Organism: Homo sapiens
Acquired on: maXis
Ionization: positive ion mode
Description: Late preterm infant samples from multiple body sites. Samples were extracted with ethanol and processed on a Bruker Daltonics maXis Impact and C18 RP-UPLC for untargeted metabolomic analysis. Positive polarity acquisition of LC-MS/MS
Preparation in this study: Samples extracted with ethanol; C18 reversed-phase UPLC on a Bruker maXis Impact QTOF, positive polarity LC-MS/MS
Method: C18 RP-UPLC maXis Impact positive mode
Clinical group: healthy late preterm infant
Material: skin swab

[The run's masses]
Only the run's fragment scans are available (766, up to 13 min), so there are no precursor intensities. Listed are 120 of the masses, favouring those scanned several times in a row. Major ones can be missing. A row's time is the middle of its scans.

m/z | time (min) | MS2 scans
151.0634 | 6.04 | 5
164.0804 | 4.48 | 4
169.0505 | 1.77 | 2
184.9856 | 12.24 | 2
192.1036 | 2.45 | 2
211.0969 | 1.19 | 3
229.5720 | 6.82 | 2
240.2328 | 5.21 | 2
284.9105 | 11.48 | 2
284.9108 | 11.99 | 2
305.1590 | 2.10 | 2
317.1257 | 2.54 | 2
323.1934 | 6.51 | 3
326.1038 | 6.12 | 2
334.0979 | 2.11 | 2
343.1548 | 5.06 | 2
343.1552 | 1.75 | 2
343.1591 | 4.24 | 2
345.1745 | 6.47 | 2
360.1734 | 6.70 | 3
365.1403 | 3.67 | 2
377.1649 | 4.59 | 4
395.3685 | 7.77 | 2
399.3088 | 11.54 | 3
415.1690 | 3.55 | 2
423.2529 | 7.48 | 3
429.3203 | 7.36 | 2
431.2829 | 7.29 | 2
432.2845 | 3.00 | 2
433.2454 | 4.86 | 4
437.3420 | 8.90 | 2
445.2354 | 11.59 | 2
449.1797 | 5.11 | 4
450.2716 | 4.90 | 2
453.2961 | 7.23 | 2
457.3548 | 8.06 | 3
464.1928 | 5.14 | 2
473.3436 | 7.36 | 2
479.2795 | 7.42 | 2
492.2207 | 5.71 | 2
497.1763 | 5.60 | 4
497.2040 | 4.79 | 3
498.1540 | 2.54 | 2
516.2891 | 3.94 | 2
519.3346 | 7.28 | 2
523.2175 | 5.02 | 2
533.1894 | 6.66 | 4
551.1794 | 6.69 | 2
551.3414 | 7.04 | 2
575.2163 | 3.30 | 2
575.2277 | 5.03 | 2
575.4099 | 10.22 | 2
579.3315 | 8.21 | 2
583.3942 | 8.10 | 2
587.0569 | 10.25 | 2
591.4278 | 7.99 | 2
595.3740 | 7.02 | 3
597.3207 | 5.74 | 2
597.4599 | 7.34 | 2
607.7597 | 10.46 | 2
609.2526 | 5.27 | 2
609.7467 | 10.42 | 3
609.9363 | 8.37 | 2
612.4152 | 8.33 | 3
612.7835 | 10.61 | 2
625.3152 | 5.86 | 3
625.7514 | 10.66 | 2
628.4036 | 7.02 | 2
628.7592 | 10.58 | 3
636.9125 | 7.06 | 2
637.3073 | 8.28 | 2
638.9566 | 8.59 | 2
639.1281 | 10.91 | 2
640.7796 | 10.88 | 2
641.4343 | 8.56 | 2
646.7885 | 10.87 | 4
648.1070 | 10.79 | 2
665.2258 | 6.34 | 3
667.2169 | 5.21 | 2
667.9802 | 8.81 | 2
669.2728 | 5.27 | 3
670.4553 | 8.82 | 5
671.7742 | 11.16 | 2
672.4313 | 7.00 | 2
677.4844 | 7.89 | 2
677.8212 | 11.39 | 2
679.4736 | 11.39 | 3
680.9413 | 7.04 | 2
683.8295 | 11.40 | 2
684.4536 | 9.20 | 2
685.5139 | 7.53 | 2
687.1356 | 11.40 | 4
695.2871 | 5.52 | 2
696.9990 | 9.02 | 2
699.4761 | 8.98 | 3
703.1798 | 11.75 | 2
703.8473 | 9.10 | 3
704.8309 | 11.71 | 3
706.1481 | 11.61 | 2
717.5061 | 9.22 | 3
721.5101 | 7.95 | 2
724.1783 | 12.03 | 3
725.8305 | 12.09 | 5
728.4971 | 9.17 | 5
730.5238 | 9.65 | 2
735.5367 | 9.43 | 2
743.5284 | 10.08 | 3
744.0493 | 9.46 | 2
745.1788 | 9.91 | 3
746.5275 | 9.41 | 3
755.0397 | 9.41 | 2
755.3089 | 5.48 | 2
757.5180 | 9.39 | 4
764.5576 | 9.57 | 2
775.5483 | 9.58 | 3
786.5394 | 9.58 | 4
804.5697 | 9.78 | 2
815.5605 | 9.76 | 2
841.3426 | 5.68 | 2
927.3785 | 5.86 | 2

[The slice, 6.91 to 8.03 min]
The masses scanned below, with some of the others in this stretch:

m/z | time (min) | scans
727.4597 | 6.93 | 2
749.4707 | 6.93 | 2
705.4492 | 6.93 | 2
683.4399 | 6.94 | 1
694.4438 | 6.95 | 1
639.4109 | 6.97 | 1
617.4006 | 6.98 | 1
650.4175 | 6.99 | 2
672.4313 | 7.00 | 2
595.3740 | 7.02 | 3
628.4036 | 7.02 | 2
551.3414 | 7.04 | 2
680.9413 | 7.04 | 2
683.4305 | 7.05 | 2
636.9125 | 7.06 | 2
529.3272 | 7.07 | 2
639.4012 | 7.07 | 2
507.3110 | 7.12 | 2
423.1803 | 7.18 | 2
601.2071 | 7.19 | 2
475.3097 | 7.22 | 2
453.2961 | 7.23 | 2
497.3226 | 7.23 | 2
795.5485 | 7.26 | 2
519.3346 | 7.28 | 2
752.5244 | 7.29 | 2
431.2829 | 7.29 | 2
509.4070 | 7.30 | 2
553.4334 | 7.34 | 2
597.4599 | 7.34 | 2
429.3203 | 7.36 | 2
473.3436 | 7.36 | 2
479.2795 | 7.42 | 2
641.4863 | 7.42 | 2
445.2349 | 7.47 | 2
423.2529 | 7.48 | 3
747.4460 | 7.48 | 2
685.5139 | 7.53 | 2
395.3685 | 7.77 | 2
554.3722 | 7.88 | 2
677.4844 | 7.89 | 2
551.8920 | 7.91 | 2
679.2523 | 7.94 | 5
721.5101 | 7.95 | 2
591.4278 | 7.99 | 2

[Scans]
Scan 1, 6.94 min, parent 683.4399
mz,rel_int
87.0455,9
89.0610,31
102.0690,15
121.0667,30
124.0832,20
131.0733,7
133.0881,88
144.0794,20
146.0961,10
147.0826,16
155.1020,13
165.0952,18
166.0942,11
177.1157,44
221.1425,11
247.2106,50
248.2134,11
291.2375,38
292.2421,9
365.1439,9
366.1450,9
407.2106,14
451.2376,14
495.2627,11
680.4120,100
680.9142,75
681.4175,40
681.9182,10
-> Ion formula probably C35H64NaO11+. A better scan would help confirm this.

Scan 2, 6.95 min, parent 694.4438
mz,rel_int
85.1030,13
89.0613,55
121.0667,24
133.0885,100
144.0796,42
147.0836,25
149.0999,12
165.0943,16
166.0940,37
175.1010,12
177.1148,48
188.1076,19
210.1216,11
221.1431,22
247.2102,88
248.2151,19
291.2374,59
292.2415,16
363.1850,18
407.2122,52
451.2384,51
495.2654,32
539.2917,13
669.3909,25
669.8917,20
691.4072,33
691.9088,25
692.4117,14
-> By mass alone: 89.0613 C4H9O2+, 85.1030 C6H13+. Commonly read as 89.0613 (polyethylene glycol unit), though other structures fit. No formula scored well. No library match.

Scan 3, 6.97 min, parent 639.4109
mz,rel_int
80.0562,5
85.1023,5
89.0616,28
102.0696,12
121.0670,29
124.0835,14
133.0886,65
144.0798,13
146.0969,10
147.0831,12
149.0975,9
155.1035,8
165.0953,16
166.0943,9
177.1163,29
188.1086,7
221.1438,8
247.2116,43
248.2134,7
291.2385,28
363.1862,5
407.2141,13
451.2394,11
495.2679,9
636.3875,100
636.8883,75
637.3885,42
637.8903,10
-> Ion formula probably C33H60NaO10+. A better scan would help confirm this.

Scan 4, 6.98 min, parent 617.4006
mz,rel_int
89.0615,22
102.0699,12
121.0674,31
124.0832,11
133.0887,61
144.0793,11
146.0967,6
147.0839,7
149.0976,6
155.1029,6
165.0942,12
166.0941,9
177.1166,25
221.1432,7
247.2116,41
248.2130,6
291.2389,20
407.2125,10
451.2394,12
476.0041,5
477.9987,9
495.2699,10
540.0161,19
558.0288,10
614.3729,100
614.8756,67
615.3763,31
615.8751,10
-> By mass alone: 89.0615 C4H9O2+. Commonly read as 89.0615 (polyethylene glycol unit), though other structures fit. No formula scored well. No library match.

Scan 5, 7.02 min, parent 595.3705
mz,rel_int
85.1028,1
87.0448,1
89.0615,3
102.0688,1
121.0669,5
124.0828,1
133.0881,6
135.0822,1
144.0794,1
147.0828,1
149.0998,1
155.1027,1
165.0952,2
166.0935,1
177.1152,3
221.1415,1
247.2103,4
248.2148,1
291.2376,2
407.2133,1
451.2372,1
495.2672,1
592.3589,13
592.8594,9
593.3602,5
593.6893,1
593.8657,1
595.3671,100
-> By mass alone: 89.0615 C4H9O2+, 87.0448 C4H7O2+, 85.1028 C6H13+. Commonly read as 89.0615 (polyethylene glycol unit), though other structures fit. No formula scored well. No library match.

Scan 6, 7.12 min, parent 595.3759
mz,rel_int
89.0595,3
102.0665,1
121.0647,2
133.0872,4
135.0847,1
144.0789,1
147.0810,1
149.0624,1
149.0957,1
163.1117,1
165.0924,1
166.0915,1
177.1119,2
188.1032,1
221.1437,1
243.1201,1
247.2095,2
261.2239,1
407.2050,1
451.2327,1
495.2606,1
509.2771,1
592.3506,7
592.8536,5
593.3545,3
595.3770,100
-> Ion formula probably C31H56NaO9+. This ion alone may not settle the call.
Assigned peaks:
121.0647 C8H9O+
147.0810 C10H11O+
163.1117 C11H15O+
165.0924 C10H13O2+
261.2239 C18H29O+
407.2050 C20H32NaO7+
451.2327 C22H36NaO8+
495.2606 C24H40NaO9+
509.2771 C25H42NaO9+ (loss of C6H14)
595.3770 C31H56NaO9+ (precursor)

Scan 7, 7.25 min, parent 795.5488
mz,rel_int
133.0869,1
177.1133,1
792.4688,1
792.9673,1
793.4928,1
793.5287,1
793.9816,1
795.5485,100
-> Ion formula probably C39H80NaO14+. This ion alone may not settle the call.

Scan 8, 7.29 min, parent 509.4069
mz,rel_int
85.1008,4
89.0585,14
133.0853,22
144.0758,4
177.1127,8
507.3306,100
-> Ion formula C27H57O8+; adduct and structure open. A better scan would help confirm this. Much of the strong signal is not assigned to this ion.

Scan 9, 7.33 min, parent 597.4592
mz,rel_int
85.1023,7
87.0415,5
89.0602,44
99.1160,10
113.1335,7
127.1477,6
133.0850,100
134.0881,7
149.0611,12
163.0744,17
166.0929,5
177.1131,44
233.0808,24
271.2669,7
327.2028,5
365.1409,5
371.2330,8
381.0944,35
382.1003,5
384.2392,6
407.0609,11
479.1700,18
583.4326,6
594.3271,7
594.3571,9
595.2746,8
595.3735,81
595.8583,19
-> Ion C31H65O10+, likely [M+H]+ of C31H64O10; structure open. A better scan would help confirm this.
Assigned peaks:
85.1023 C6H13+
89.0602 C4H9O2+
99.1160 C7H15+
113.1335 C8H17+
127.1477 C9H19+
133.0850 C6H13O3+
149.0611 C9H9O2+
163.0744 C10H11O2+
177.1131 C8H17O4+
327.2028 C14H31O8+
Chance of each structure for C31H64O10 [M+H]+:
CCCCCCCCCCCCCOCCOCCOCCOCCOCCOCCOCCOCCOCCO 0.23
CC(C)CCCCCCCCCCOCCOCCOCCOCCOCCOCCOCCOCCOCCO 0.04
CCCCCCCCCCC(C)COCCOCCOCCOCCOCCOCCOCCOCCOCCO 0.03
not listed 0.70

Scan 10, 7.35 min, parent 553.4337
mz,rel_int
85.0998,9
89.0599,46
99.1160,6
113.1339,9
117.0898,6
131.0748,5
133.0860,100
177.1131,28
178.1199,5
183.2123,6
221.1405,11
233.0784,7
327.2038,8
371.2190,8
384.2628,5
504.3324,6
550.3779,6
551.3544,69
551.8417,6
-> Ion C29H61O9+, likely [M+H]+ of C29H60O9; structure open. Likely class: Organooxygen compounds. A better scan would help confirm this.
Assigned peaks:
85.0998 C6H13+
89.0599 C4H9O2+
99.1160 C7H15+
113.1339 C8H17+
117.0898 C6H13O2+
133.0860 C6H13O3+
177.1131 C8H17O4+
183.2123 C13H27+
221.1405 C10H21O5+
327.2038 C14H31O8+
Chance of each structure for C29H60O9 [M+H]+:
CCCCCCCCCCCCCOCCOCCOCCOCCOCCOCCOCCOCCO 0.19
not listed 0.81

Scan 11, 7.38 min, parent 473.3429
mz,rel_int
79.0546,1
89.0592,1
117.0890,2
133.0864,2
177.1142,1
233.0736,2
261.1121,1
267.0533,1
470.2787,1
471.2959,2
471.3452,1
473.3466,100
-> Ion formula probably C24H50NaO7+. A better scan would help confirm this.

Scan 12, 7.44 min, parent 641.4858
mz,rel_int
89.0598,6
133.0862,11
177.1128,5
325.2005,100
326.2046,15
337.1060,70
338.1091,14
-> Ion formula probably C33H69O11+. A better scan would help confirm this.
Assigned peaks:
89.0598 C4H9O2+
133.0862 C6H13O3+
177.1128 C8H17O4+
325.2005 C18H29O5+

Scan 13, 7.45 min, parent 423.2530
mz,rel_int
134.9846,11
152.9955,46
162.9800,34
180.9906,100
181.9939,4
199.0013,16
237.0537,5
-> Tentatively dibutyl 2-dibutoxyphosphorylbutanedioate, CCCCOC(=O)CC(C(=O)OCCCC)P(=O)(OCCCC)OCCCC (C20H39O7P, [M+H]+). A better scan would help confirm this.
Assigned peaks:
134.9846 C3H4O4P+
152.9955 C3H6O5P+
162.9800 C4H4O5P+
180.9906 C4H6O6P+
237.0537 C8H14O6P+
Chance of each structure for C20H39O7P [M+H]+:
dibutyl 2-dibutoxyphosphorylbutanedioate, CCCCOC(=O)CC(C(=O)OCCCC)P(=O)(OCCCC)OCCCC 0.57
not listed 0.43

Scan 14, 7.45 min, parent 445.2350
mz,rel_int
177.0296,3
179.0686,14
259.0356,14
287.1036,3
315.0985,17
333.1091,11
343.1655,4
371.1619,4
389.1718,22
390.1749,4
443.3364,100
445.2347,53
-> Elutes with scan 13, and the two masses fit one molecule, C20H39O7P, as [M+H]+ there and [M+Na]+ here. The ion is then C20H39NaO7P+.

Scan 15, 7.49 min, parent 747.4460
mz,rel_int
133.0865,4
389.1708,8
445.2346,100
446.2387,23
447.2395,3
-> Formula candidates: C38H68O12P+, score 0.17. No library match.

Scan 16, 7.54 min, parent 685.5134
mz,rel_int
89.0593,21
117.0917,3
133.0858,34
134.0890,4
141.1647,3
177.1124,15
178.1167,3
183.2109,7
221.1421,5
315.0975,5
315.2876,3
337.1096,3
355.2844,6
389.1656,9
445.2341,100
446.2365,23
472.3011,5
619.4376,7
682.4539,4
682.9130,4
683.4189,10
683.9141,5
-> Ion C35H73O12+, likely [M+H]+ of C35H72O12; structure open. A better scan would help confirm this.
Assigned peaks:
89.0593 C4H9O2+
133.0858 C6H13O3+
177.1124 C8H17O4+
183.2109 C13H27+
355.2844 C21H39O4+
389.1656 C14H29O12+
445.2341 C18H37O12+
619.4376 C33H63O10+
Chance of each structure for C35H72O12 [M+H]+:
CCCCCCCCCCCCCOCCOCCOCCOCCOCCOCCOCCOCCOCCOCCOCCO 0.30
CC(C)CCCCCCCCCCOCCOCCOCCOCCOCCOCCOCCOCCOCCOCCOCCO 0.03
not listed 0.67

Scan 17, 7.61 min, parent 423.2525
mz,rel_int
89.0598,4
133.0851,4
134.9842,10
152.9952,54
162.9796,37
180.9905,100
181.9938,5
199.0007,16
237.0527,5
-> Ion formula probably C20H40O7P+. A better scan would help confirm this.
Assigned peaks:
133.0851 C6H13O3+
134.9842 C3H4O4P+
152.9952 C3H6O5P+
162.9796 C4H4O5P+
180.9905 C4H6O6P+
237.0527 C8H14O6P+
Chance of each structure for C20H39O7P [M+H]+:
dibutyl 2-dibutoxyphosphorylbutanedioate, CCCCOC(=O)CC(C(=O)OCCCC)P(=O)(OCCCC)OCCCC 0.33
not listed 0.67

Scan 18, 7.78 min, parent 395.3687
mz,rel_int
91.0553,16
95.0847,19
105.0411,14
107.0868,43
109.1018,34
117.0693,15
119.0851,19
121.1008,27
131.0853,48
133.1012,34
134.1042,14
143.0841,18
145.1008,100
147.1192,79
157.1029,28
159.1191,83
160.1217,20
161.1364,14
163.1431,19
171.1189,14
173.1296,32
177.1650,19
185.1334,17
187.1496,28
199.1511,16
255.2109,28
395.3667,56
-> Ion formula probably C29H47+.
Assigned peaks:
91.0553 C7H7+
95.0847 C7H11+
107.0868 C8H11+
109.1018 C8H13+
117.0693 C9H9+
119.0851 C9H11+
121.1008 C9H13+
131.0853 C10H11+
133.1012 C10H13+
143.0841 C11H11+
145.1008 C11H13+
157.1029 C12H13+
171.1189 C13H15+
177.1650 C13H21+
185.1334 C14H17+
187.1496 C14H19+
255.2109 C19H27+
395.3667 C29H47+ (precursor)
Chance of each structure:
Ikshusterol, CCC(CCC(C)C1CCC2C3C(O)C=C4CC(O)CCC4(C)C3CCC12C)C(C)C as [M+H-2H2O]+ 0.19
Stigmast-4-ene-3,6-diol, CCC(CCC(C)C1CCC2C3CC(O)C4=CC(O)CCC4(C)C3CCC12C)C(C)C as [M+H-2H2O]+ 0.04
CCC(CCC(C)C1CCC2C3C=CC4=CC=CCC4(C)C3CCC12C)C(C)C as [M+H]+ 0.04
not listed 0.73

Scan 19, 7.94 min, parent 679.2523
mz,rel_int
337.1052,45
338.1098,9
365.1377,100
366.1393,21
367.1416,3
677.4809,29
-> Formula candidates: C40H39O10+, score 0.16. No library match.

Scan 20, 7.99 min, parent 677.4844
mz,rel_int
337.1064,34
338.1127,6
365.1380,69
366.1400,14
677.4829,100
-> Ion formula probably C34H70NaO11+. This ion alone may not settle the call.

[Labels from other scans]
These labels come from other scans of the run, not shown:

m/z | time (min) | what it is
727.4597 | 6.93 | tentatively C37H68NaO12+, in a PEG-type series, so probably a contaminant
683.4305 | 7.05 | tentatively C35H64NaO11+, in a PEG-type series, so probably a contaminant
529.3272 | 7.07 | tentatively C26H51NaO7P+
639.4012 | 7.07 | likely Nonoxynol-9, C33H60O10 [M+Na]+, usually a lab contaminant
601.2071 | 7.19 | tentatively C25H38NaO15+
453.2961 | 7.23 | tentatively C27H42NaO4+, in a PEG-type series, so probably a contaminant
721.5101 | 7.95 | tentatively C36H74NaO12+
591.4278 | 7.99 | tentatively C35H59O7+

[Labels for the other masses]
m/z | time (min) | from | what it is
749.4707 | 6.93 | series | likely a PEG-type polymer or detergent, one of a series with steps of C2H4O
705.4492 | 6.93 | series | likely a PEG-type polymer or detergent, one of a series with steps of C2H4O
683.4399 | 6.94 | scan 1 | tentatively C35H64NaO11+, in a PEG-type series, so probably a contaminant
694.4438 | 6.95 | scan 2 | no label
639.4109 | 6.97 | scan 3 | tentatively C33H60NaO10+
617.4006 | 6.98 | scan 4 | no label
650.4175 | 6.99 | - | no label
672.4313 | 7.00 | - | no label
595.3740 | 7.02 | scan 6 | tentatively C31H56NaO9+, in a PEG-type series, so probably a contaminant
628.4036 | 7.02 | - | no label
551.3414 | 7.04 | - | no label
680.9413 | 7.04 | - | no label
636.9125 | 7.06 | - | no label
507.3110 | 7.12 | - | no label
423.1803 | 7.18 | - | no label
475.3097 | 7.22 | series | likely a PEG-type polymer or detergent, one of a series with steps of C2H4O
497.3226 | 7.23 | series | likely a PEG-type polymer or detergent, one of a series with steps of C2H4O
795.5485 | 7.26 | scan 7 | tentatively C39H80NaO14+
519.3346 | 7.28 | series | likely a PEG-type polymer or detergent, one of a series with steps of C2H4O
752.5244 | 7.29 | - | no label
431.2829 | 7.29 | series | likely a PEG-type polymer or detergent, one of a series with steps of C2H4O
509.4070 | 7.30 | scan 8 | probably C27H57O8+ (the spectrum may be mixed), in a PEG-type series, so probably a contaminant
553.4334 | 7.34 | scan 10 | probably C29H60O9 [M+H]+, in a PEG-type series, so probably a contaminant
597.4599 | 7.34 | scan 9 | probably C31H64O10 [M+H]+, in a PEG-type series, so probably a contaminant
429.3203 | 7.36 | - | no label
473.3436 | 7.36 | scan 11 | tentatively C24H50NaO7+
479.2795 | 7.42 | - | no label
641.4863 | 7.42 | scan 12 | tentatively C33H69O11+, in a PEG-type series, so probably a contaminant
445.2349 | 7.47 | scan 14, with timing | probably [M+Na]+ of the molecule that gives 423.2529 (tentatively dibutyl 2-dibutoxyphosphorylbutanedioate), usually a lab contaminant
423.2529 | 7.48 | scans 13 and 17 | tentatively dibutyl 2-dibutoxyphosphorylbutanedioate, C20H39O7P [M+H]+, usually a lab contaminant
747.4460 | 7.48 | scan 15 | no label
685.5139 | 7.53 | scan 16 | probably C35H72O12 [M+H]+, in a PEG-type series, so probably a contaminant
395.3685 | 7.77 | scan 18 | tentatively C29H47+
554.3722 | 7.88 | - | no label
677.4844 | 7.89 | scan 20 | tentatively C34H70NaO11+
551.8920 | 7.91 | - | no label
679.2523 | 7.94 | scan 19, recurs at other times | no label (perhaps background, or a peak's tail)

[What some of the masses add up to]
- At 7.48 min, 2 masses probably come from one molecule, tentatively dibutyl 2-dibutoxyphosphorylbutanedioate (C20H39O7P), usually a lab contaminant: 423.2529 [M+H]+ and 445.2349 [M+Na]+.